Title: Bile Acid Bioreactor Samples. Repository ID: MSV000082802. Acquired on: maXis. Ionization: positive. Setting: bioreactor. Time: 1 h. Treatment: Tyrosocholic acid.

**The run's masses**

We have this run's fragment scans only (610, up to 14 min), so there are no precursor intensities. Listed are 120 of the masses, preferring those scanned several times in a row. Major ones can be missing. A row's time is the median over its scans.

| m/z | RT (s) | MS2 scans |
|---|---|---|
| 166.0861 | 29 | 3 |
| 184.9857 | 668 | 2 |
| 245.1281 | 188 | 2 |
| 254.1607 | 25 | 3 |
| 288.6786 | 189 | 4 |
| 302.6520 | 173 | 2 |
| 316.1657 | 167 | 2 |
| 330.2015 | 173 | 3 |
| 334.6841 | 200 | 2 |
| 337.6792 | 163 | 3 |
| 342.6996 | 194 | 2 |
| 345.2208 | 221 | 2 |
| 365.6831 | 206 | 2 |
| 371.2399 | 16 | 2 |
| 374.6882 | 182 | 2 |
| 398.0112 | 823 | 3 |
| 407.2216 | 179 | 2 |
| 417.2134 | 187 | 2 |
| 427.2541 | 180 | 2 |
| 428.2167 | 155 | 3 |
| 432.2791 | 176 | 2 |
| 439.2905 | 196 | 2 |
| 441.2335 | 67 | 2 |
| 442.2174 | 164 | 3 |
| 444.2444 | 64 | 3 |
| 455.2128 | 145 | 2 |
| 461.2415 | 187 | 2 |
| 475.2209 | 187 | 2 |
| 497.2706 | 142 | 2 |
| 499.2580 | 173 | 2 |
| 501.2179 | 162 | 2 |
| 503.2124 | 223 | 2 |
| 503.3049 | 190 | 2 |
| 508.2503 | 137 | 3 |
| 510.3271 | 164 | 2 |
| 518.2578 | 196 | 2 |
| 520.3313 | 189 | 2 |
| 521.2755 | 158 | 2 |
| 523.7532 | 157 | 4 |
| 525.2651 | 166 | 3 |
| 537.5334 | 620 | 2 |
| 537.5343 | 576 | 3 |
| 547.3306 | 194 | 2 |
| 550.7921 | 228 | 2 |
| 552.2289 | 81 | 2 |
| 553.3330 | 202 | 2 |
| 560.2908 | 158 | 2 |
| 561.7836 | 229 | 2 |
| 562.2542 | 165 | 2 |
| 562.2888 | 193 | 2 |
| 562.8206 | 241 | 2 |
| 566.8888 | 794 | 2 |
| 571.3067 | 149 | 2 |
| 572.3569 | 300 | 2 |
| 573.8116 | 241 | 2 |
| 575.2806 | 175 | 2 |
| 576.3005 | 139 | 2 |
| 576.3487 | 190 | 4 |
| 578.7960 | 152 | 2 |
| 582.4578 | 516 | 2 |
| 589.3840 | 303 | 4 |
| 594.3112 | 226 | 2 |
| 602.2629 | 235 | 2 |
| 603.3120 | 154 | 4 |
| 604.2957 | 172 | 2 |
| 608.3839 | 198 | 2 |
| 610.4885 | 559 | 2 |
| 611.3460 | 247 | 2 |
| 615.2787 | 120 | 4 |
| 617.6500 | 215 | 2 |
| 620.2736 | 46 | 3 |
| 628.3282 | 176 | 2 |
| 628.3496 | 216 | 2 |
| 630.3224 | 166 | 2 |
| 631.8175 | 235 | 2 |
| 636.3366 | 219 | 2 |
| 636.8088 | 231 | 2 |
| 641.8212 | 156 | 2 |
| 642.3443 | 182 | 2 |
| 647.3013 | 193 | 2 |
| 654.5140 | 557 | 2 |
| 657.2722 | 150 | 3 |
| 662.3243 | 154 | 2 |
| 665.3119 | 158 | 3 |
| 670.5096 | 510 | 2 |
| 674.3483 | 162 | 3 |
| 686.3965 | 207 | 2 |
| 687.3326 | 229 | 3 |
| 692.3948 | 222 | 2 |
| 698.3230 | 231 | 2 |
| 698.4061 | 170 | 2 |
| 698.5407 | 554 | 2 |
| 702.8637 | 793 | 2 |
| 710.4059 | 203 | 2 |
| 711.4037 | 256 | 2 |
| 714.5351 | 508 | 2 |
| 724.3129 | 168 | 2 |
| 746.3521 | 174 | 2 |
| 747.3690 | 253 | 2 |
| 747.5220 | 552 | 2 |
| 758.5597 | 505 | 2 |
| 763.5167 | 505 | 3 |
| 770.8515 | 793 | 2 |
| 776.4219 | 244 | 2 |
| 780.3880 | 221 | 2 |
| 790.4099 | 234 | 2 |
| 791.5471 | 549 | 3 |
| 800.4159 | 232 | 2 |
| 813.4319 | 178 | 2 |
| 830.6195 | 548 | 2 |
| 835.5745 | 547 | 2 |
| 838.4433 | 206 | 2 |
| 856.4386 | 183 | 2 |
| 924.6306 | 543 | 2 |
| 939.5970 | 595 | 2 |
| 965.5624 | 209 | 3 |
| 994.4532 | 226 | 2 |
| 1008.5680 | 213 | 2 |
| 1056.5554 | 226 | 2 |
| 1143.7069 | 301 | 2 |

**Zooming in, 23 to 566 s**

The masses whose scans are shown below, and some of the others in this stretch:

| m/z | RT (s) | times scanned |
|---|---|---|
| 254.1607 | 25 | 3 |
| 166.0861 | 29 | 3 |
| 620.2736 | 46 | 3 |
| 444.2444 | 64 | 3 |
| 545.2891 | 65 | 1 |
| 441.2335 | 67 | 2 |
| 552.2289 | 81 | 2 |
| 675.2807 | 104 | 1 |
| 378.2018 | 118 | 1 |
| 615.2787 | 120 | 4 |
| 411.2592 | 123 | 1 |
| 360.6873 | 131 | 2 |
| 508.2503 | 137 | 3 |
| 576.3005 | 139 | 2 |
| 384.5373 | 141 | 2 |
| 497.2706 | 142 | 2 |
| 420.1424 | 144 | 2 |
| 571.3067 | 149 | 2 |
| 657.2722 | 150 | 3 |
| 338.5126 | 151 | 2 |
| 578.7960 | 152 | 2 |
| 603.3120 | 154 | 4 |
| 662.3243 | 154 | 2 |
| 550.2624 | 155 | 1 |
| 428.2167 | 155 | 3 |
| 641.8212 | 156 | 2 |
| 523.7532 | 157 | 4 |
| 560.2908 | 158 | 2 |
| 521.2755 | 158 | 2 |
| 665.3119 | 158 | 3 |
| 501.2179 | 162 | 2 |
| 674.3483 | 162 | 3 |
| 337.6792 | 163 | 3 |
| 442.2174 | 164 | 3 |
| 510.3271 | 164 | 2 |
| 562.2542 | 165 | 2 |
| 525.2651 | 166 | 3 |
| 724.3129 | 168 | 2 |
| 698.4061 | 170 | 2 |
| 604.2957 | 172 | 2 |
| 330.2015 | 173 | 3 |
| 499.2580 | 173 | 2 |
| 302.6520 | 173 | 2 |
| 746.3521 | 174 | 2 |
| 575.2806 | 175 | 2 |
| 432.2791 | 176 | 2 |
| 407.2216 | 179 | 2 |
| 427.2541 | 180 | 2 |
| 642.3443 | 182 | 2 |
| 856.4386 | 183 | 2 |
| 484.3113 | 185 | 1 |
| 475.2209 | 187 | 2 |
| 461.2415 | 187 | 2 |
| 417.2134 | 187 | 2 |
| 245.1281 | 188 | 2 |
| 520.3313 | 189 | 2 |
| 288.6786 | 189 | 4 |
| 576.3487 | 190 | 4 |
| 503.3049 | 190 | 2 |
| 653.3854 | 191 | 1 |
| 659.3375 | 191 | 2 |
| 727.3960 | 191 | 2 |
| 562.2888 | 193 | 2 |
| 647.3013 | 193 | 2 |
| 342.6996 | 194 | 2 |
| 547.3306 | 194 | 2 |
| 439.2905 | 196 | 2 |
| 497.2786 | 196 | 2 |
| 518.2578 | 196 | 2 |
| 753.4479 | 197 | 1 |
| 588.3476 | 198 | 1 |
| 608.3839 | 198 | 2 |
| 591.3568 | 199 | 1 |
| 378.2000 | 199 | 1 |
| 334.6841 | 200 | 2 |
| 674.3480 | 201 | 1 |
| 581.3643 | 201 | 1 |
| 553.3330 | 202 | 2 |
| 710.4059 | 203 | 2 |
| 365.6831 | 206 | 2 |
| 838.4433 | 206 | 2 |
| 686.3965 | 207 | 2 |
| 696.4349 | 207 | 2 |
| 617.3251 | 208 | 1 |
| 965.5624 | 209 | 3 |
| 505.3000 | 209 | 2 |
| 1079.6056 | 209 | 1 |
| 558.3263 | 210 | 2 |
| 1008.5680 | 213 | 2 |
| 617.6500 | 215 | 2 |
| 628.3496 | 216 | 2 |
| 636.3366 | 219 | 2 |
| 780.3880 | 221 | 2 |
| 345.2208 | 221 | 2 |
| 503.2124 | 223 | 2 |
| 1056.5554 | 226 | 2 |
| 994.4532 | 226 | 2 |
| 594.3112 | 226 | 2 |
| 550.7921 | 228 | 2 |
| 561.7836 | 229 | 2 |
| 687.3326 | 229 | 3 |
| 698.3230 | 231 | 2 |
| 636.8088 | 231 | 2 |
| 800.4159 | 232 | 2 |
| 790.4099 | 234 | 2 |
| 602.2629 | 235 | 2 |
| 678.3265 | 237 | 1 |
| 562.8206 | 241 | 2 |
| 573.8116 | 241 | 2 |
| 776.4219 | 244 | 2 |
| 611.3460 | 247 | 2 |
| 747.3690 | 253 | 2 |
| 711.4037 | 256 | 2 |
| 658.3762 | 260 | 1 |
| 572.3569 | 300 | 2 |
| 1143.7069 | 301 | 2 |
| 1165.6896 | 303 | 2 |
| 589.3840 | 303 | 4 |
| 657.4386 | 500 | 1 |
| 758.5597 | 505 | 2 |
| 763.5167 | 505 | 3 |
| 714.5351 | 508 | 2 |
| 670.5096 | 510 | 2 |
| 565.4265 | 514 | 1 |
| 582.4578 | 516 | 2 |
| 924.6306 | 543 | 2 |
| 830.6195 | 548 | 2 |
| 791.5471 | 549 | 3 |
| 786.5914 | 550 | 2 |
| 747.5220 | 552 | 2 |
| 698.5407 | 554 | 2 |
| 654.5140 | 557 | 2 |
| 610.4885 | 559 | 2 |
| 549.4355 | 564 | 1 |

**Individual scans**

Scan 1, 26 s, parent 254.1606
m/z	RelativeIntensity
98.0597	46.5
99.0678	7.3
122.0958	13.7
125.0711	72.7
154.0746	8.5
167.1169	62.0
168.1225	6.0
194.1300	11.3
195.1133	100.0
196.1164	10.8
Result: [M+H]+ of C11H19N5O2; a weak lead is Verpacamide A, NC(N)=NCCCC1NC(=O)C2CCCN2C1=O or something close to it.
Peak assignments:
  98.0597: C5H8NO+
  122.0958: C8H12N+
  125.0711: C6H9N2O+
  167.1169: C9H15N2O+ (loss of C2H5N3O)
  194.1300: C10H16N3O+ (loss of CH4N2O)
  195.1133: C10H15N2O2+ (loss of CH5N3)

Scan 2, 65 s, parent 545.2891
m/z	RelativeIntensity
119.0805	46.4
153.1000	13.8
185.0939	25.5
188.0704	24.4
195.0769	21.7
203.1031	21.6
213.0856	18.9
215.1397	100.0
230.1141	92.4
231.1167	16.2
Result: Unknown.

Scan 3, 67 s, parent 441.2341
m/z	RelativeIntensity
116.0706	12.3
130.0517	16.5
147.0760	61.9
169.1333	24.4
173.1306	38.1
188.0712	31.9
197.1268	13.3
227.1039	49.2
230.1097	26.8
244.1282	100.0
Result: C20H33N4O7+; most likely C20H32N4O7 as [M+H]+. No structure assigned.
Peak assignments:
  116.0706: C5H10NO2+
  147.0760: C5H11N2O3+
  169.1333: C9H17N2O+
  173.1306: C13H17+
  188.0712: C11H10NO2+
  197.1268: C10H17N2O2+
  244.1282: C10H18N3O4+

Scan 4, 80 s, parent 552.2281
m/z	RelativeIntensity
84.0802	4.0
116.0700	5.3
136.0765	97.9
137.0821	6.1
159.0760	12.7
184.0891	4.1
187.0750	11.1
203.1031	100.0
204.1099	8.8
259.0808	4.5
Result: [M+H]+ of C24H33N5O10; a weak lead is CC(NC(=O)C(N)CC(=O)O)C(=O)NC(Cc1ccc(O)cc1)C(=O)N1CCCC1C(=O)NC(CO)C(=O)O or something close to it.
Peak assignments:
  84.0802: C5H10N+
  116.0700: C5H10NO2+
  136.0765: C8H10NO+
  159.0760: C6H11N2O3+
  187.0750: C12H11O2+
  203.1031: C8H15N2O4+

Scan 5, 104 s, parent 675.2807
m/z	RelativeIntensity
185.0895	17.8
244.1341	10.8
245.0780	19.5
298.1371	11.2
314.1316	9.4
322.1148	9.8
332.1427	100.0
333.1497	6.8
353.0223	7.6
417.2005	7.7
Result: Tentative composition C27H43N6O14+. This scan alone may not settle the call.
Peak assignments:
  244.1341: C15H18NO2+

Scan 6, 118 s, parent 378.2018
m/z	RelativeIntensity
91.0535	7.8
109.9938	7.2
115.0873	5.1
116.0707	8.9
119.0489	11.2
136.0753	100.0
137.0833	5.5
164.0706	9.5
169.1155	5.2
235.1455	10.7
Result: Likely Tyr-Val-Pro, CC(C)C(NC(=O)C(N)Cc1ccc(O)cc1)C(=O)N1CCCC1C(=O)O or a close isomer (C19H27N3O5, [M+H]+).
Peak assignments:
  91.0535: C7H7+
  115.0873: C5H11N2O+
  116.0707: C5H10NO2+
  119.0489: C8H7O+
  136.0753: C8H10NO+
  164.0706: C9H10NO2+

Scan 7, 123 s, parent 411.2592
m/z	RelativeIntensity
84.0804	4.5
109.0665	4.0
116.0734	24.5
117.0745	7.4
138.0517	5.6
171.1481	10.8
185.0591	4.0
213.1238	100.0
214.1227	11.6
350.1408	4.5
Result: Likely CC(C)C(N)C(=O)NC(C(=O)N1CCCC1C(=O)N1CCCC1C(=O)O)C(C)C or a close isomer (C20H34N4O5, [M+H]+).
Peak assignments:
  84.0804: C5H10N+
  171.1481: C9H19N2O+
  185.0591: C12H9O2+
  213.1238: C10H17N2O3+
  214.1227: C14H16NO+

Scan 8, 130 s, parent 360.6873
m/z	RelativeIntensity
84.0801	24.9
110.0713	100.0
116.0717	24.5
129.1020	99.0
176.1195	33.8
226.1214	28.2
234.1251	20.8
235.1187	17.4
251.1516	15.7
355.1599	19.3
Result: Fragments with one fitting formula: 116.0717 C5H10NO2+, 84.0801 C5H10N+.

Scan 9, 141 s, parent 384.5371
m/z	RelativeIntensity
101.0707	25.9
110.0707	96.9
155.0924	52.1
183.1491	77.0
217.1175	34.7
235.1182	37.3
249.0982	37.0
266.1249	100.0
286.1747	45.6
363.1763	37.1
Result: Fragments with one fitting formula: 101.0707 C4H9N2O+.

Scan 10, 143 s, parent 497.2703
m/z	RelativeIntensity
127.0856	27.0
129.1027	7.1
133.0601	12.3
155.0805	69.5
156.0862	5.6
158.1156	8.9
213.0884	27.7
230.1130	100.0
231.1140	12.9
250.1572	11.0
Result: [M+H]+ of C22H36N6O7; a weak lead is CCC(C)C(NC(=O)C1CCCN1C(=O)CN)C(=O)N1CCCC1C(=O)NC(CC(N)=O)C(=O)O or something close to it.
Peak assignments:
  127.0856: C6H11N2O+
  129.1027: C6H13N2O+
  133.0601: C4H9N2O3+
  155.0805: C7H11N2O2+
  230.1130: C9H16N3O4+

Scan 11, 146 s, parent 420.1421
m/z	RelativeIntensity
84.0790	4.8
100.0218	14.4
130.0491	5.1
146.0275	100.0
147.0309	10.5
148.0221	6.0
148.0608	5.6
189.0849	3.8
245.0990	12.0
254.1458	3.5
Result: C16H26N3O8S+; most likely C16H25N3O8S as [M+H]+. No structure assigned.
Peak assignments:
  84.0790: C5H10N+
  100.0218: C4H6NS+
  130.0491: C5H8NO3+
  146.0275: C5H8NO2S+
  148.0608: C5H10NO4+

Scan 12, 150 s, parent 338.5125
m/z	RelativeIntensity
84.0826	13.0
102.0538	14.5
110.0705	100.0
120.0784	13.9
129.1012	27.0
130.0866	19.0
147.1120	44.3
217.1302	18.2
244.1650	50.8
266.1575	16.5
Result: Fragments with one fitting formula: 102.0538 C4H8NO2+.

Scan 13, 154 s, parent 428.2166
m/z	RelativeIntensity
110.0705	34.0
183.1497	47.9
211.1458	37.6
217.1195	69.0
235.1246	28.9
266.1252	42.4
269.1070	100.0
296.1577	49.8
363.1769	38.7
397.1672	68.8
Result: No annotation.

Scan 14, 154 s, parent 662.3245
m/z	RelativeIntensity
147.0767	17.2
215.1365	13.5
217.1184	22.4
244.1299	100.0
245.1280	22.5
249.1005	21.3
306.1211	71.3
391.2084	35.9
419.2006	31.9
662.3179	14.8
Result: C29H44N9O9+; most likely C29H43N9O9 as [M+H]+. No structure assigned. This scan alone may not settle the call.
Peak assignments:
  147.0767: C5H11N2O3+
  662.3179: C29H44N9O9+ precursor
Candidates for C29H43N9O9 [M+H]+, with the chance of each:
  CC(C)CC(NC(=O)CNC(=O)C(Cc1cnc[nH]1)NC(=O)C1CCC(=O)N1)C(=O)N1CCCC1C(=O)NC(CCC(N)=O)C(=O)O (in silico), p=11%
  CCC(C)C(NC(=O)CNC(=O)C(Cc1cnc[nH]1)NC(=O)C1CCC(=O)N1)C(=O)N1CCCC1C(=O)NC(CCC(N)=O)C(=O)O (in silico), p=8%
  other, p=81%

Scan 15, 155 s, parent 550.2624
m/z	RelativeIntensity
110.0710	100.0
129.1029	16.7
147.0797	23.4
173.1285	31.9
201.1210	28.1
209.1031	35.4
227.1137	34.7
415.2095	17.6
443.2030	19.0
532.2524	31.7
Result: Mass differences fit H2O to 532.2524.

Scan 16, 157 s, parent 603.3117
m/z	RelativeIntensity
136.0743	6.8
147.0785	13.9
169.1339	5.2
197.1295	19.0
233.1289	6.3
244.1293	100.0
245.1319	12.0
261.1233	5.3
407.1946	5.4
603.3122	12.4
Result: Likely CC(C)C(N)C(=O)N1CCCC1C(=O)NC(Cc1ccc(O)cc1)C(=O)N1CCCC1C(=O)NC(CCC(N)=O)C(=O)O or a close isomer (C29H42N6O8, [M+H]+).
Peak assignments:
  136.0743: C8H10NO+
  169.1339: C9H17N2O+
  197.1295: C10H17N2O2+
  233.1289: C13H17N2O2+
  244.1293: C10H18N3O4+
  261.1233: C14H17N2O3+
  603.3122: C29H43N6O8+ precursor

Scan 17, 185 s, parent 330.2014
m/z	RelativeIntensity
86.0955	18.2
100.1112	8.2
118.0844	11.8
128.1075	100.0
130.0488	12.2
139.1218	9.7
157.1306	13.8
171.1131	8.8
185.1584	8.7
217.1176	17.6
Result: Fragments with one fitting formula: 118.0844 C5H12NO2+, 100.1112 C6H14N+, 86.0955 C5H12N+. Tentative formulas, best first: C15H28N3O5+ 0.15.

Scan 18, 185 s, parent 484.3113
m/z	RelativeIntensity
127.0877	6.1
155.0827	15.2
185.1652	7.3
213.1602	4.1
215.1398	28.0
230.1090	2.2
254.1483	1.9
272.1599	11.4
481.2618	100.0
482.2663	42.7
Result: C23H42N5O6+; most likely C23H41N5O6 as [M+H]+. No structure assigned. Much of the strong signal is not assigned to this ion.

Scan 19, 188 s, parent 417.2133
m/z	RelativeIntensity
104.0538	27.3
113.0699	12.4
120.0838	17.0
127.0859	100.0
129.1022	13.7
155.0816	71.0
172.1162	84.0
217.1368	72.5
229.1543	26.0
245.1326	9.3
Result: C21H29N4O5+; most likely C21H28N4O5 as [M+H]+. No structure assigned. This scan alone may not settle the call.
Peak assignments:
  113.0699: C5H9N2O+
  127.0859: C6H11N2O+
  129.1022: C6H13N2O+
  155.0816: C7H11N2O2+
  229.1543: C11H21N2O3+
  245.1326: C19H17+
Candidates for C21H28N4O5 [M+H]+, with the chance of each:
  NCC(=O)N1CCCC1C(=O)NC(Cc1ccccc1)C(=O)N1CCCC1C(=O)O (in silico), p=16%
  other, p=84%

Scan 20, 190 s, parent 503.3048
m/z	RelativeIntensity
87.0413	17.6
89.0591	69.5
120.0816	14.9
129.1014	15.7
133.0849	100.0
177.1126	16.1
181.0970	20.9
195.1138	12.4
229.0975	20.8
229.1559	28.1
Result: Fragments with one fitting formula: 89.0591 C4H9O2+. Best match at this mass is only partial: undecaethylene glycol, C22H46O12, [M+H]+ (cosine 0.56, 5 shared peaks).

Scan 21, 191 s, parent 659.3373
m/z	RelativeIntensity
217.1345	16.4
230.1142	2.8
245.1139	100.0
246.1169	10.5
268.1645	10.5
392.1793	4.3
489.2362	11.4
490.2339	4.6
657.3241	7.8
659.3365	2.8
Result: Likely CC(NC(=O)C(N)C(C)C)C(=O)N1CCCC1C(=O)NC(Cc1ccccc1)C(=O)N1CCCC1C(=O)NC(CCC(=O)O)C(=O)O or a close isomer (C32H46N6O9, [M+H]+).
Peak assignments:
  217.1345: C13H17N2O+
  268.1645: C13H22N3O3+
  659.3365: C32H47N6O9+ precursor

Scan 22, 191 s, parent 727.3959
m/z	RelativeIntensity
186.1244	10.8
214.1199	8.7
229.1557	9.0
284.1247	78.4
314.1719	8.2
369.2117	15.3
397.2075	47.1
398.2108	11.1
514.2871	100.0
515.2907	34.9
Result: Tentative composition C32H55N8O11+.
Peak assignments:
  186.1244: C8H16N3O2+

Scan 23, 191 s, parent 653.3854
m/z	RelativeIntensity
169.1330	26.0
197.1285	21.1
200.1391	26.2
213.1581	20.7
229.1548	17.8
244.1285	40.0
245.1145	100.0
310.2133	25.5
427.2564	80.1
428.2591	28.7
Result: [M+H]+ of C31H52N6O9; a weak lead is CC(C)CC(NC(=O)C(N)C(C)C)C(=O)N1CCCC1C(=O)NC(C(=O)N1CCCC1C(=O)NC(CCC(=O)O)C(=O)O)C(C)C or something close to it.
Peak assignments:
  169.1330: C9H17N2O+
  197.1285: C10H17N2O2+
  200.1391: C9H18N3O2+
  213.1581: C11H21N2O2+
  229.1548: C11H21N2O3+
  244.1285: C10H18N3O4+
Candidates for C31H52N6O9 [M+H]+, with the chance of each:
  CC(C)CC(NC(=O)C(N)C(C)C)C(=O)N1CCCC1C(=O)NC(C(=O)N1CCCC1C(=O)NC(CCC(=O)O)C(=O)O)C(C)C, p=33%
  other, p=67%

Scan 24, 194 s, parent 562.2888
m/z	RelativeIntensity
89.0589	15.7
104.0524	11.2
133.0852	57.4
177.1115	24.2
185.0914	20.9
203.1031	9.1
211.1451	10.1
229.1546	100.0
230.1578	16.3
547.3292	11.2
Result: C24H44N5O8S+; most likely C24H43N5O8S as [M+H]+. No structure assigned.
Peak assignments:
  89.0589: C4H9O2+
  104.0524: C4H10NS+
  133.0852: C6H13O3+
  185.0914: C8H13N2O3+
  203.1031: C8H15N2O4+
  229.1546: C11H21N2O3+

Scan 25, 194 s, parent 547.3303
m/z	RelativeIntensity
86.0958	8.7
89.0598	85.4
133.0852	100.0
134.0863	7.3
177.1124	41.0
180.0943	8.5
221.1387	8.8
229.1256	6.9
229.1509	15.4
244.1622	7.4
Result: Likely dodecaethylene glycol, OCCOCCOCCOCCOCCOCCOCCOCCOCCOCCOCCOCCO (C24H50O13, [M+H]+). Class: Organooxygen compounds.
Peak assignments:
  89.0598: C4H9O2+ from *CCOCCO
  133.0852: C6H13O3+ from *CCOCCOCCO
  177.1124: C8H17O4+ from *CCOCCOCCOCCO
  221.1387: C10H21O5+ from *CCOCCOCCOCCOCCO
Candidates for C24H50O13 [M+H]+, with the chance of each:
  dodecaethylene glycol, OCCOCCOCCOCCOCCOCCOCCOCCOCCOCCOCCOCCO, p=83%
  OCCOCCOCCOCCOCCOCCCCOCCOCCOCCOCCOCCOO, p=4%
  other, p=13%

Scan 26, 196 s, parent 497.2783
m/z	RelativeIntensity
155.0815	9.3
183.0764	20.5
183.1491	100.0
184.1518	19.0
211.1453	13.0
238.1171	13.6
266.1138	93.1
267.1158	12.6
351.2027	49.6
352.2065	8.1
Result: C23H38N5O7+; most likely C23H37N5O7 as [M+H]+. No structure assigned. Class: Polypeptides. The selected precursor is its M+1 isotope peak.

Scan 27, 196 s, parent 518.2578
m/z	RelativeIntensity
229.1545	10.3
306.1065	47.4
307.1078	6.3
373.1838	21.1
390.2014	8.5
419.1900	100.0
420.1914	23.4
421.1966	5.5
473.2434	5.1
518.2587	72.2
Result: C23H37N5NaO7+; most likely C23H37N5O7 as [M+Na]+. No structure assigned. This scan alone may not settle the call.

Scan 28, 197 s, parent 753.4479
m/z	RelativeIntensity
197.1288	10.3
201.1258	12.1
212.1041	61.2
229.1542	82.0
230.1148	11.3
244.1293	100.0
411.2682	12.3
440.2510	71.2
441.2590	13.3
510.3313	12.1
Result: C35H61N8O10+; most likely C35H60N8O10 as [M+H]+. No structure assigned.
Peak assignments:
  197.1288: C10H17N2O2+
  201.1258: C14H17O+
  229.1542: C11H21N2O3+

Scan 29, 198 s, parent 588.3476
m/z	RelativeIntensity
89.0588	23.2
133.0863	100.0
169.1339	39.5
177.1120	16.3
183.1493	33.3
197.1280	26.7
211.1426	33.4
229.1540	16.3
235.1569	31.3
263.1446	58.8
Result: Fragments with one fitting formula: 89.0588 C4H9O2+.

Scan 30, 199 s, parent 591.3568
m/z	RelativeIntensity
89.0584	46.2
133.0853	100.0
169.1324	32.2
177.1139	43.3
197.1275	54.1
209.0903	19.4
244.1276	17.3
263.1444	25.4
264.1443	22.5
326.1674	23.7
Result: Likely HO-PEG13-OH, OCCOCCOCCOCCOCCOCCOCCOCCOCCOCCOCCOCCOCCO (C26H54O14, [M+H]+). Much of the strong signal is not assigned to this ion.

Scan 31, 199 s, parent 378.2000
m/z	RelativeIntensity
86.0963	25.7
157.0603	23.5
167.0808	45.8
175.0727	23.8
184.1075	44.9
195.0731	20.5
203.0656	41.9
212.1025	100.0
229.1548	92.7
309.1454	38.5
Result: Likely magnesium adduct ion: MgC18H30N2O5+.

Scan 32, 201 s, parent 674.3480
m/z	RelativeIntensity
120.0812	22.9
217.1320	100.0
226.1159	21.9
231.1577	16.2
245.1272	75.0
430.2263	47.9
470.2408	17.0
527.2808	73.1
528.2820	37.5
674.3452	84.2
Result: Likely CC(C)C(NC(=O)C(CO)NC(=O)C(CCC(N)=O)NC(=O)C1CCCN1C(=O)C1CCCN1C(=O)C(N)Cc1ccccc1)C(=O)O or a close isomer (C32H47N7O9, [M+H]+).
Peak assignments:
  120.0812: C8H10N+
  217.1320: C13H17N2O+
  245.1272: C14H17N2O2+
  674.3452: C32H48N7O9+ precursor

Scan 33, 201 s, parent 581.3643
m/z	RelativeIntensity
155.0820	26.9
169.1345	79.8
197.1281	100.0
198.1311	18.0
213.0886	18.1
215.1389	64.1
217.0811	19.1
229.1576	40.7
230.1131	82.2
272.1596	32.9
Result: [M+H]+ of C28H48N6O7; a weak lead is CC(C)CC(NC(=O)C(NC(=O)C1CCCN1)C(C)C)C(=O)NCC(=O)N1CCCC1C(=O)NC(C(=O)O)C(C)C or something close to it.
Peak assignments:
  155.0820: C7H11N2O2+
  169.1345: C9H17N2O+
  197.1281: C10H17N2O2+
  215.1389: C10H19N2O3+
  229.1576: C16H21O+
  230.1131: C9H16N3O4+
  272.1596: C12H22N3O4+
Candidates for C28H48N6O7 [M+H]+, with the chance of each:
  CC(C)CC(NC(=O)C(NC(=O)C1CCCN1)C(C)C)C(=O)NCC(=O)N1CCCC1C(=O)NC(C(=O)O)C(C)C, p=41%
  other, p=59%

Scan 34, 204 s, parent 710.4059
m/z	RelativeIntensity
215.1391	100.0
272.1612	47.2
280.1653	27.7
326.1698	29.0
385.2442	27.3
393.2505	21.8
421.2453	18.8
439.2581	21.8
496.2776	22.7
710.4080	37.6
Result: [M+H]+ of C33H55N7O10; a weak lead is CC(C)CC(NC(=O)C(NC(=O)C1CCCN1C(=O)C(N)CCC(=O)O)C(C)C)C(=O)NCC(=O)N1CCCC1C(=O)NC(C(=O)O)C(C)C or something close to it. Class: Polypeptides.
Peak assignments:
  215.1391: C10H19N2O3+
  280.1653: C14H22N3O3+
  496.2776: C23H38N5O7+
  710.4080: C33H56N7O10+ precursor

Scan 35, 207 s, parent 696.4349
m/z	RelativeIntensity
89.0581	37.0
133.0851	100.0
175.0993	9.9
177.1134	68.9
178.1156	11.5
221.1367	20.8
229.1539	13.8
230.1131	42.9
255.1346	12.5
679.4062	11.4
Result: Tentatively HO-PEG15-OH, OCCOCCOCCOCCOCCOCCOCCOCCOCCOCCOCCOCCOCCOCCOCCO (C30H62O16, [M+NH4]+). Class: Organooxygen compounds.
Peak assignments:
  89.0581: C4H9O2+
  133.0851: C6H13O3+
  177.1134: C8H17O4+
  221.1367: C10H21O5+
  255.1346: C17H19O2+
  679.4062: C30H63O16+ (loss of NH3)
Candidates for C30H62O16 [M+NH4]+, with the chance of each:
  HO-PEG15-OH, OCCOCCOCCOCCOCCOCCOCCOCCOCCOCCOCCOCCOCCOCCOCCO, p=70%
  other, p=30%

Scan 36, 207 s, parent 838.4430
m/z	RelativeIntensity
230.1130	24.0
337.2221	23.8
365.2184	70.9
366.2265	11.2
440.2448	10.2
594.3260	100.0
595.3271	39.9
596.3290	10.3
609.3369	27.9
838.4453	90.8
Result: [M+H]+ of C41H59N9O10; a weak lead is CCC(C)C(NC(=O)C1CCCN1C(=O)CNC(=O)C1CCCN1C(=O)C(Cc1ccccc1)NC(=O)C1CCCN1)C(=O)N1CCCC1C(=O)NC(CC(N)=O)C(=O)O or something close to it.

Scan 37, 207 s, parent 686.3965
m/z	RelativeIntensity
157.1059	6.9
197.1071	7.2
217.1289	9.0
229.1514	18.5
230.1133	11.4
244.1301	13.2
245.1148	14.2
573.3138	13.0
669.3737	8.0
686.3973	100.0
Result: [M+H]+ of C33H51N9O7; a weak lead is CCC(C)C(NC(=O)C1CCCN1C(=O)C(Cc1ccccc1)NC(=O)C1CCCN1C(=O)CNC(=O)C(N)CCCNC(=N)N)C(=O)O or something close to it. This scan alone may not settle the call.
Peak assignments:
  197.1071: C13H13N2+
  217.1289: C8H17N4O3+
  669.3737: C33H49N8O7+ (loss of NH3)
  686.3973: C33H52N9O7+ precursor

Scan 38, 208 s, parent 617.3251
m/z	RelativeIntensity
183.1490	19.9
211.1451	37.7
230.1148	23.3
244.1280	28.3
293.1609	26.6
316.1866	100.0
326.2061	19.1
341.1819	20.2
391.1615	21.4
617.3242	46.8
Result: C30H45N6O8+; most likely C30H44N6O8 as [M+H]+. No structure assigned. This scan alone may not settle the call.
Peak assignments:
  183.1490: C10H19N2O+
  244.1280: C10H18N3O4+
  391.1615: C18H23N4O6+
  617.3242: C30H45N6O8+ precursor
Candidates for C30H44N6O8 [M+H]+, with the chance of each:
  CCC(C)C(NC(=O)C1CCCN1C(=O)C(Cc1ccccc1)NC(=O)C1CCCN1C(=O)CN)C(=O)NC(CO)C(=O)O (in silico), p=7%
  CC(C)CC(NC(=O)C1CCCN1C(=O)C(Cc1ccccc1)NC(=O)C1CCCN1C(=O)CN)C(=O)NC(CO)C(=O)O (in silico), p=3%
  other, p=90%

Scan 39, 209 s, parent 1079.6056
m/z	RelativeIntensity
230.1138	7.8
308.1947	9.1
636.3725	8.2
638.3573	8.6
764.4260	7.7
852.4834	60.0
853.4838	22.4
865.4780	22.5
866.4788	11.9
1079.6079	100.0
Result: [M+H]+ of C49H82N12O15; a weak lead is CCC(C)C(NC(=O)C(N)CC(N)=O)C(=O)N1CCCC1C(=O)N1CCCC1C(=O)NC(CC(C)C)C(=O)NC(C(=O)NC(CCC(N)=O)C(=O)NC(C(=O)N1CCCC1C(=O)NC(C(=O)O)C(C)C)C(C)O)C(C)O or something close to it.
Candidates for C49H82N12O15 [M+H]+, with the chance of each:
  CCC(C)C(NC(=O)C(N)CC(N)=O)C(=O)N1CCCC1C(=O)N1CCCC1C(=O)NC(CC(C)C)C(=O)NC(C(=O)NC(CCC(N)=O)C(=O)NC(C(=O)N1CCCC1C(=O)NC(C(=O)O)C(C)C)C(C)O)C(C)O, p=34%
  CC(C)CC(NC(=O)C1CCCN1C(=O)C1CCCN1C(=O)C(CC(C)C)NC(=O)C(N)CC(N)=O)C(=O)NC(C(=O)NC(CCC(N)=O)C(=O)NC(C(=O)N1CCCC1C(=O)NC(C(=O)O)C(C)C)C(C)O)C(C)O (in silico), p=3%
  other, p=63%

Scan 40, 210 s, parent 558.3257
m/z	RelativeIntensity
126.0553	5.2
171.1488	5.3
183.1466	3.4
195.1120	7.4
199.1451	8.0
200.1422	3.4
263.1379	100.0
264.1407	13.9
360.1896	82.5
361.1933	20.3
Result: Likely CC(C)C(N)C(=O)NC(C(=O)N1CCCC1C(=O)N1CCCC1C(=O)NC(Cc1ccccc1)C(=O)O)C(C)C or a close isomer (C29H43N5O6, [M+H]+).
Peak assignments:
  126.0553: C6H8NO2+
  171.1488: C9H19N2O+
  195.1120: C10H15N2O2+
  199.1451: C10H19N2O2+
  263.1379: C14H19N2O3+

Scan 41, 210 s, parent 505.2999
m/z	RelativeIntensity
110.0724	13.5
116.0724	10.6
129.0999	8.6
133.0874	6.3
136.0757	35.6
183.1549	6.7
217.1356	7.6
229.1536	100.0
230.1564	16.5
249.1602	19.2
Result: [M+H]+ of C26H40N4O6; a weak lead is CCC(C)C(NC(=O)C1CCCN1C(=O)C(NC(=O)C(N)Cc1ccc(O)cc1)C(C)CC)C(=O)O or something close to it. This scan alone may not settle the call.
Peak assignments:
  136.0757: C8H10NO+
  229.1536: C11H21N2O3+
Candidates for C26H40N4O6 [M+H]+, with the chance of each:
  CCC(C)C(NC(=O)C1CCCN1C(=O)C(NC(=O)C(N)Cc1ccc(O)cc1)C(C)CC)C(=O)O, p=34%
  CCC(C)C(NC(=O)C1CCCN1C(=O)C(CC(C)C)NC(=O)C(N)Cc1ccc(O)cc1)C(=O)O (in silico), p=3%
  other, p=63%

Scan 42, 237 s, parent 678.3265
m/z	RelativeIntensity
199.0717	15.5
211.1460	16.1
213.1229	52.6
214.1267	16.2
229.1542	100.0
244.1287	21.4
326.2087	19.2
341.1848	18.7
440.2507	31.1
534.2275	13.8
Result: No confident match or formula.

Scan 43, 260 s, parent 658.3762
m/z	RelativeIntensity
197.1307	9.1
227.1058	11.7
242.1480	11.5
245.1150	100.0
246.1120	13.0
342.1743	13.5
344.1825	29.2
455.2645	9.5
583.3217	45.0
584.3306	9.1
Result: Not annotated.

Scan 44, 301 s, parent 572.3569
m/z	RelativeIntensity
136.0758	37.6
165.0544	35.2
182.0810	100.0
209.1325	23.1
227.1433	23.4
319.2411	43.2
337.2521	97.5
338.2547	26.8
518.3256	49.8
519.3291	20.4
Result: Tyr-CA, C33H49NO7, [M+H]+, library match (level 2). SMILES CC(CCC(=O)NC(Cc1ccc(O)cc1)C(=O)O)C1CCC2C3C(O)CC4CC(O)CCC4(C)C3CC(O)C12C.
Peak assignments:
  136.0758: C8H10NO+ tyrosine immonium
  165.0544: C9H9O3+ from *C(Cc1ccc(O)cc1)C(=O)O
  182.0810: C9H12NO3+ from *NC(Cc1ccc(O)cc1)C(=O)O
  209.1325: C16H17+
  227.1433: C16H19O+
  319.2411: C24H31+
  337.2521: C24H33O+
  518.3256: C33H44NO4+ (loss of 3 H2O)

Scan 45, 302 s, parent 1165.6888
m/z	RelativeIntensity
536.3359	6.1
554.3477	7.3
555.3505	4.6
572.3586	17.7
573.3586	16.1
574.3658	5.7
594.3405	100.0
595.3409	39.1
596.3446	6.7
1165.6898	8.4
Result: Comes out with scan 44, and together they fit one molecule, C33H49NO7, as [M+H]+ there and [2M+Na]+ here. That would make the ion C66H98N2NaO14+.

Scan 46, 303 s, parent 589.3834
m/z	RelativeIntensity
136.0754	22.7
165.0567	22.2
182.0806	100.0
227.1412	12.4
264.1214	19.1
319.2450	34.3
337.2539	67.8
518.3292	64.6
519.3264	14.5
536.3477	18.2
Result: Appears at about the same time as scan 44, and together they fit one molecule, C33H49NO7, as [M+H]+ there and [M+NH4]+ here. Likely Tyr-CA, CC(CCC(=O)NC(Cc1ccc(O)cc1)C(=O)O)C1CCC2C3C(O)CC4CC(O)CCC4(C)C3CC(O)C12C or a close isomer (C33H49NO7, [M+NH4]+).
Peak assignments:
  136.0754: C8H10NO+
  182.0806: C9H12NO3+
  264.1214: C14H18NO4+
  518.3292: C33H44NO4+
Candidates for C33H49NO7 [M+NH4]+, with the chance of each:
  Tyr-CA, CC(CCC(=O)NC(Cc1ccc(O)cc1)C(=O)O)C1CCC2C3C(O)CC4CC(O)CCC4(C)C3CC(O)C12C, p=23%
  other, p=77%

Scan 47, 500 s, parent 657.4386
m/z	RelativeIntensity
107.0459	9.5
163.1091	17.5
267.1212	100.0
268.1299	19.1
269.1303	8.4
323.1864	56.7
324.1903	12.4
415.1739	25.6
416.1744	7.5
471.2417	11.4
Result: Tentatively CC(C)(C)c1cc(CCC(=O)OCC(CO)(CO)COC(=O)CCc2cc(C(C)(C)C)c(O)c(C(C)(C)C)c2)cc(C(C)(C)C)c1O (C39H60O8, [M+H]+).
Peak assignments:
  267.1212: C14H19O5+
  323.1864: C18H27O5+
  415.1739: C23H27O7+
  471.2417: C27H35O7+
Candidates for C39H60O8 [M+H]+, with the chance of each:
  CC(C)(C)c1cc(CCC(=O)OCC(CO)(CO)COC(=O)CCc2cc(C(C)(C)C)c(O)c(C(C)(C)C)c2)cc(C(C)(C)C)c1O, p=62%
  CC(C)(C)c1cc(CCC(=O)OCC(C)(COC(=O)CCc2cc(C(C)(C)C)c(O)c(C(C)(C)C)c2)C(O)O)cc(C(C)(C)C)c1O, p=7%
  other, p=31%

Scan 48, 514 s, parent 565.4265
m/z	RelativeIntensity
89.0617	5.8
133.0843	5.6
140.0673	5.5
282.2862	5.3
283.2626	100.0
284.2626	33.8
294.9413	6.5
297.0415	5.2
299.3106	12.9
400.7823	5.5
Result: [M+H]+ of C30H60O9; a weak lead is CCCCCCCCCCCCCCCC(=O)OCCOCCOCCOCCOCCOCCOCCO or something close to it.
Peak assignments:
  133.0843: C6H13O3+
  283.2626: C18H35O2+

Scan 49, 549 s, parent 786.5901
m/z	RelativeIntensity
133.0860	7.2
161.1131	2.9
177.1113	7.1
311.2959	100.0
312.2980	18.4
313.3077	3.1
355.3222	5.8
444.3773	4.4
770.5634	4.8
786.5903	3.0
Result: [M+NH4]+ of C40H80O13; a weak lead is CCCCCCCCCCCCCCCCCC(=O)OCCOCCOCCOCCOCCOCCOCCOCCOCCOCCOCCO or something close to it.
Peak assignments:
  133.0860: C6H13O3+
  177.1113: C8H17O4+
  311.2959: C20H39O2+
  770.5634: C39H80NO13+ (loss of CH4)
  786.5903: C40H84NO13+ precursor

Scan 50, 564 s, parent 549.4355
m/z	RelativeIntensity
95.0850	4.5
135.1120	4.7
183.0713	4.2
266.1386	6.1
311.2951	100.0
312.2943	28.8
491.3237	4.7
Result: Tentative composition C30H61O8+. Another ion of the same compound would help confirm this.
Peak assignments:
  95.0850: C7H11+
  311.2951: C20H39O2+

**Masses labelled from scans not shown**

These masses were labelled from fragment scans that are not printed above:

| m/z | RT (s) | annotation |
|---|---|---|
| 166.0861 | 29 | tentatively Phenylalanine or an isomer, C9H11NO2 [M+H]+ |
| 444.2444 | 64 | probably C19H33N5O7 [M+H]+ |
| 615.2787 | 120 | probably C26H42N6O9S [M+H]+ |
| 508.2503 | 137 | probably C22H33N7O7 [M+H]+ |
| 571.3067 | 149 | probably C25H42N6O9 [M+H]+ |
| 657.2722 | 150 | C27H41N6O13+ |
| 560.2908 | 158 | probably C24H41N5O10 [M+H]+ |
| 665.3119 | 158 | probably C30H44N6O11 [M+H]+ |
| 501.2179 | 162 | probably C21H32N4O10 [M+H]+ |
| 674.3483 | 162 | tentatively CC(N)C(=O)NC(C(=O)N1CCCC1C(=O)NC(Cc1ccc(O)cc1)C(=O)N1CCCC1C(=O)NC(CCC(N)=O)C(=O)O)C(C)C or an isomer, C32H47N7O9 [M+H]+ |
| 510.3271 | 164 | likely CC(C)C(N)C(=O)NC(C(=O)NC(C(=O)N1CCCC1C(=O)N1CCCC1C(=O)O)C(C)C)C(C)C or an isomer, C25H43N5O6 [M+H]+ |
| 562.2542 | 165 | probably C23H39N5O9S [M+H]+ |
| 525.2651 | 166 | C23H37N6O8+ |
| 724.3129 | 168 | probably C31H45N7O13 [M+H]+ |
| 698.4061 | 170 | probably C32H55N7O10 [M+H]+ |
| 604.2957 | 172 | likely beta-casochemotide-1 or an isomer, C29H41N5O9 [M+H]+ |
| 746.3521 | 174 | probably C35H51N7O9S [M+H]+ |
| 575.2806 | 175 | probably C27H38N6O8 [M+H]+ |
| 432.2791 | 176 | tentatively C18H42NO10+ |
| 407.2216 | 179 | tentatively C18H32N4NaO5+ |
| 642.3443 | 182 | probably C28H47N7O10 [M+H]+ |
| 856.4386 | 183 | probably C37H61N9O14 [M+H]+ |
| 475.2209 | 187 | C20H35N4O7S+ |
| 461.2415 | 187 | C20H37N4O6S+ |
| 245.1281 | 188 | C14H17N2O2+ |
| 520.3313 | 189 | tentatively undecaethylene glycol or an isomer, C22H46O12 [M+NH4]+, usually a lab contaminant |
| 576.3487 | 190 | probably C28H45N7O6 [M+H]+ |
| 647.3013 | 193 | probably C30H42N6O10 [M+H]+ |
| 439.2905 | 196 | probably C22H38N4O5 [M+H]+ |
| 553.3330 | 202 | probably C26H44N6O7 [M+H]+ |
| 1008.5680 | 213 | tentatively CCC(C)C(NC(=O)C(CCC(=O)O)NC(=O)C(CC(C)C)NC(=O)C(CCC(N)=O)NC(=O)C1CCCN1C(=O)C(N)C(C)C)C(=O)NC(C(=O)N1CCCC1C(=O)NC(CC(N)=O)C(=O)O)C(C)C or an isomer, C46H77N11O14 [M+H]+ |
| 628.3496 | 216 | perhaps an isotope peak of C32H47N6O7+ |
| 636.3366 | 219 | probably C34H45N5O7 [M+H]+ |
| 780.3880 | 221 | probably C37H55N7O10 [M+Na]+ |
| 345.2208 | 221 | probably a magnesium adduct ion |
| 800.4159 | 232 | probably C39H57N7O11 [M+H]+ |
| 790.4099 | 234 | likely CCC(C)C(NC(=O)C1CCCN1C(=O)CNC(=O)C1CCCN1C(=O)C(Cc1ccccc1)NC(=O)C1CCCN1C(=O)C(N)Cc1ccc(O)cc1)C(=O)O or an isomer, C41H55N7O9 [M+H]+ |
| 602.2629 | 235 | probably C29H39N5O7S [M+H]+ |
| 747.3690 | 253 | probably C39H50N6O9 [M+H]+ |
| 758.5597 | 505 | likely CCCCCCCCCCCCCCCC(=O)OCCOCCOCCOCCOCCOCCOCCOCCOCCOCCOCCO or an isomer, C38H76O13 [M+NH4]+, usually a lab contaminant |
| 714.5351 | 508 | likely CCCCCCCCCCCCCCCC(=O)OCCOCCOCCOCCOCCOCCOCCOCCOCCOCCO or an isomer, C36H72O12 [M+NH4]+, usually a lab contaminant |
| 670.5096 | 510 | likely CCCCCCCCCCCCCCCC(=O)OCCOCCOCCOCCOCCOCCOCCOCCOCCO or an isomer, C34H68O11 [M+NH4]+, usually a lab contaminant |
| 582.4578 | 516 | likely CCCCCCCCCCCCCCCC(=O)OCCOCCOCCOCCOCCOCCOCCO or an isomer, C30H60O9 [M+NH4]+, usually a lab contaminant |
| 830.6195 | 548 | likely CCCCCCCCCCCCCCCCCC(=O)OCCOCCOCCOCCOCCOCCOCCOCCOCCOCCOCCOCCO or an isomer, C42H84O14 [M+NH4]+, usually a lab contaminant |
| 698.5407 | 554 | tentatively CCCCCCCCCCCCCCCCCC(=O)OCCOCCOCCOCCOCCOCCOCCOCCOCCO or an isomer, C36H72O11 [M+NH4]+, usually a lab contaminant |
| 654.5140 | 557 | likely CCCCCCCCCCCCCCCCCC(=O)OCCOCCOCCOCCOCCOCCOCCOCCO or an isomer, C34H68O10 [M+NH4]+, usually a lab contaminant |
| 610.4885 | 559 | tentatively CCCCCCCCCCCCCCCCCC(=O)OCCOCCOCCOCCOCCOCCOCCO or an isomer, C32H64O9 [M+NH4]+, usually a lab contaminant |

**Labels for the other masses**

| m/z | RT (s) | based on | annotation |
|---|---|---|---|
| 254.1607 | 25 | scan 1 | tentatively Verpacamide A or an isomer, C11H19N5O2 [M+H]+ |
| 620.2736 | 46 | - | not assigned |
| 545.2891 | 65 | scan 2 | not assigned |
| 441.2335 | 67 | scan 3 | probably C20H32N4O7 [M+H]+ |
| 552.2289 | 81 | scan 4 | tentatively CC(NC(=O)C(N)CC(=O)O)C(=O)NC(Cc1ccc(O)cc1)C(=O)N1CCCC1C(=O)NC(CO)C(=O)O or an isomer, C24H33N5O10 [M+H]+ |
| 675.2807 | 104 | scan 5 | tentatively C27H43N6O14+ |
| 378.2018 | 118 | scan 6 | likely Tyr-Val-Pro or an isomer, C19H27N3O5 [M+H]+ |
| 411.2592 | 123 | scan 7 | likely CC(C)C(N)C(=O)NC(C(=O)N1CCCC1C(=O)N1CCCC1C(=O)O)C(C)C or an isomer, C20H34N4O5 [M+H]+ |
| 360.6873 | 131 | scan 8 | not assigned |
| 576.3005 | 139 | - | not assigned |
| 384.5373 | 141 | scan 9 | not assigned |
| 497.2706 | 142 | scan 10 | tentatively CCC(C)C(NC(=O)C1CCCN1C(=O)CN)C(=O)N1CCCC1C(=O)NC(CC(N)=O)C(=O)O or an isomer, C22H36N6O7 [M+H]+ |
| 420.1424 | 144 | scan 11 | probably C16H25N3O8S [M+H]+ |
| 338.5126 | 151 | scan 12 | not assigned |
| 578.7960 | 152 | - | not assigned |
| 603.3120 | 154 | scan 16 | likely CC(C)C(N)C(=O)N1CCCC1C(=O)NC(Cc1ccc(O)cc1)C(=O)N1CCCC1C(=O)NC(CCC(N)=O)C(=O)O or an isomer, C29H42N6O8 [M+H]+ |
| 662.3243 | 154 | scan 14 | probably C29H43N9O9 [M+H]+ |
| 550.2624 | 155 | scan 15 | not assigned |
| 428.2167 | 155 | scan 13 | not assigned |
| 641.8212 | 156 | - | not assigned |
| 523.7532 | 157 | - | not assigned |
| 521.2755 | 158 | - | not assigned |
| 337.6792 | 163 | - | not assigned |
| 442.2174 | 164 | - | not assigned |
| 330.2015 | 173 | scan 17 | not assigned |
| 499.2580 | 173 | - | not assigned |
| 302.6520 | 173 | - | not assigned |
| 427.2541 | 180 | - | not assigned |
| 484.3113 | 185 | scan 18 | probably C23H41N5O6 [M+H]+ (the spectrum may be mixed) |
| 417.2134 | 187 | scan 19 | probably C21H28N4O5 [M+H]+ |
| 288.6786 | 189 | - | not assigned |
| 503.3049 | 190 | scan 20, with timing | probably [M+H]+ of the molecule that gives 520.3313 (tentatively undecaethylene glycol or an isomer), usually a lab contaminant |
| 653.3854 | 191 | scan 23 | tentatively CC(C)CC(NC(=O)C(N)C(C)C)C(=O)N1CCCC1C(=O)NC(C(=O)N1CCCC1C(=O)NC(CCC(=O)O)C(=O)O)C(C)C or an isomer, C31H52N6O9 [M+H]+ |
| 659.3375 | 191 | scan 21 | likely CC(NC(=O)C(N)C(C)C)C(=O)N1CCCC1C(=O)NC(Cc1ccccc1)C(=O)N1CCCC1C(=O)NC(CCC(=O)O)C(=O)O or an isomer, C32H46N6O9 [M+H]+ |
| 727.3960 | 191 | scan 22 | tentatively C32H55N8O11+ |
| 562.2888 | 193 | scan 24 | probably C24H43N5O8S [M+H]+ |
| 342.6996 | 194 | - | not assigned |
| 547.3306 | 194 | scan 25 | likely dodecaethylene glycol, C24H50O13 [M+H]+, usually a lab contaminant |
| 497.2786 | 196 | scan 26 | perhaps an isotope peak of C23H38N5O7+ |
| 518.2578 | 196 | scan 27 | probably C23H37N5O7 [M+Na]+ |
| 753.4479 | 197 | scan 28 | probably C35H60N8O10 [M+H]+ |
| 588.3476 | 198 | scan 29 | not assigned |
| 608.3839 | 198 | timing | probably [M+NH4]+ of the molecule that gives 591.3568 (likely HO-PEG13-OH), usually a lab contaminant |
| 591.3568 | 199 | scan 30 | likely HO-PEG13-OH, C26H54O14 [M+H]+ (the spectrum may be mixed), usually a lab contaminant |
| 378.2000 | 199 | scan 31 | probably a magnesium adduct ion |
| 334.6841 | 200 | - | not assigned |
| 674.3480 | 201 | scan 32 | likely CC(C)C(NC(=O)C(CO)NC(=O)C(CCC(N)=O)NC(=O)C1CCCN1C(=O)C1CCCN1C(=O)C(N)Cc1ccccc1)C(=O)O or an isomer, C32H47N7O9 [M+H]+ |
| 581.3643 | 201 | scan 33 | tentatively CC(C)CC(NC(=O)C(NC(=O)C1CCCN1)C(C)C)C(=O)NCC(=O)N1CCCC1C(=O)NC(C(=O)O)C(C)C or an isomer, C28H48N6O7 [M+H]+ |
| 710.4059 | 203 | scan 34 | tentatively CC(C)CC(NC(=O)C(NC(=O)C1CCCN1C(=O)C(N)CCC(=O)O)C(C)C)C(=O)NCC(=O)N1CCCC1C(=O)NC(C(=O)O)C(C)C or an isomer, C33H55N7O10 [M+H]+ |
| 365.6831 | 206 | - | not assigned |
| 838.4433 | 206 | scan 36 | tentatively CCC(C)C(NC(=O)C1CCCN1C(=O)CNC(=O)C1CCCN1C(=O)C(Cc1ccccc1)NC(=O)C1CCCN1)C(=O)N1CCCC1C(=O)NC(CC(N)=O)C(=O)O or an isomer, C41H59N9O10 [M+H]+ |
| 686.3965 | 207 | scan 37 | tentatively CCC(C)C(NC(=O)C1CCCN1C(=O)C(Cc1ccccc1)NC(=O)C1CCCN1C(=O)CNC(=O)C(N)CCCNC(=N)N)C(=O)O or an isomer, C33H51N9O7 [M+H]+ |
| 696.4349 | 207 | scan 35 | tentatively HO-PEG15-OH, C30H62O16 [M+NH4]+, usually a lab contaminant |
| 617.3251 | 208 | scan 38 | probably C30H44N6O8 [M+H]+ |
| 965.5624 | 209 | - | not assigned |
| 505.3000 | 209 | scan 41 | tentatively CCC(C)C(NC(=O)C1CCCN1C(=O)C(NC(=O)C(N)Cc1ccc(O)cc1)C(C)CC)C(=O)O or an isomer, C26H40N4O6 [M+H]+ |
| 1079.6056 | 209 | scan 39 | tentatively CCC(C)C(NC(=O)C(N)CC(N)=O)C(=O)N1CCCC1C(=O)N1CCCC1C(=O)NC(CC(C)C)C(=O)NC(C(=O)NC(CCC(N)=O)C(=O)NC(C(=O)N1CCCC1C(=O)NC(C(=O)O)C(C)C)C(C)O)C(C)O or an isomer, C49H82N12O15 [M+H]+ |
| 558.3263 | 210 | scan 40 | likely CC(C)C(N)C(=O)NC(C(=O)N1CCCC1C(=O)N1CCCC1C(=O)NC(Cc1ccccc1)C(=O)O)C(C)C or an isomer, C29H43N5O6 [M+H]+ |
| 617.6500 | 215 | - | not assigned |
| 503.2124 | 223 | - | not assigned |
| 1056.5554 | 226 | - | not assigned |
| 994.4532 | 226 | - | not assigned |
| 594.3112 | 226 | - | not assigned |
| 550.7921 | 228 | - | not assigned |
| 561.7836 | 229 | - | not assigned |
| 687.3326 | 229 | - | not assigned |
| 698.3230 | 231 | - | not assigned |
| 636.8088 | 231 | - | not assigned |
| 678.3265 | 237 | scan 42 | not assigned |
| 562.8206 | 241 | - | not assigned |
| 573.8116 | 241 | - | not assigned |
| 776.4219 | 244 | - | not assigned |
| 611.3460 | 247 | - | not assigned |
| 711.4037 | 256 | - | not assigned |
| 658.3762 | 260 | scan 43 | not assigned |
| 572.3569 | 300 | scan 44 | putatively Tyr-CA, C33H49NO7 [M+H]+ |
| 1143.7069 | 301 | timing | probably [2M+H]+ of the molecule that gives 572.3569 (putatively Tyr-CA) |
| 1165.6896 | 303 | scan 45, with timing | probably [2M+Na]+ of the molecule that gives 572.3569 (putatively Tyr-CA) |
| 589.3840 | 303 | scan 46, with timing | probably [M+NH4]+ of the molecule that gives 572.3569 (putatively Tyr-CA) |
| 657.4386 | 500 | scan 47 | tentatively CC(C)(C)c1cc(CCC(=O)OCC(CO)(CO)COC(=O)CCc2cc(C(C)(C)C)c(O)c(C(C)(C)C)c2)cc(C(C)(C)C)c1O, C39H60O8 [M+H]+, usually a lab contaminant |
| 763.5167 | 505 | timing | probably [M+Na]+ of the molecule that gives 758.5597 (C38H76O13), usually a lab contaminant |
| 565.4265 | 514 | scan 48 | tentatively CCCCCCCCCCCCCCCC(=O)OCCOCCOCCOCCOCCOCCOCCO or an isomer, C30H60O9 [M+H]+, usually a lab contaminant |
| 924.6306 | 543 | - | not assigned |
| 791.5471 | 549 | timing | probably [M+Na]+ of the molecule that gives 786.5914 (C40H80O13), usually a lab contaminant |
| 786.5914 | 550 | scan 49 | tentatively CCCCCCCCCCCCCCCCCC(=O)OCCOCCOCCOCCOCCOCCOCCOCCOCCOCCOCCO or an isomer, C40H80O13 [M+NH4]+, usually a lab contaminant |
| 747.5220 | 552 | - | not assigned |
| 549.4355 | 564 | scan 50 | tentatively C30H61O8+ |

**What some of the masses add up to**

- At 189 s, 2 masses probably come from one molecule, tentatively undecaethylene glycol or an isomer (C22H46O12), usually a lab contaminant: 520.3313 [M+NH4]+ and 503.3049 [M+H]+.
- At 199 s, 2 masses probably come from one molecule, likely HO-PEG13-OH (C26H54O14), usually a lab contaminant: 591.3568 [M+H]+ and 608.3839 [M+NH4]+.
- At 300 s, 4 masses probably come from one molecule, putatively Tyr-CA (C33H49NO7): 572.3569 [M+H]+, 589.3840 [M+NH4]+, 1143.7069 [2M+H]+ and 1165.6896 [2M+Na]+.
- At 505 s, 2 masses probably come from one molecule, likely CCCCCCCCCCCCCCCC(=O)OCCOCCOCCOCCOCCOCCOCCOCCOCCOCCOCCO or an isomer (C38H76O13), usually a lab contaminant: 758.5597 [M+NH4]+ and 763.5167 [M+Na]+.
- At 550 s, 2 masses probably come from one molecule, tentatively CCCCCCCCCCCCCCCCCC(=O)OCCOCCOCCOCCOCCOCCOCCOCCOCCOCCOCCO or an isomer (C40H80O13), usually a lab contaminant: 786.5914 [M+NH4]+ and 791.5471 [M+Na]+.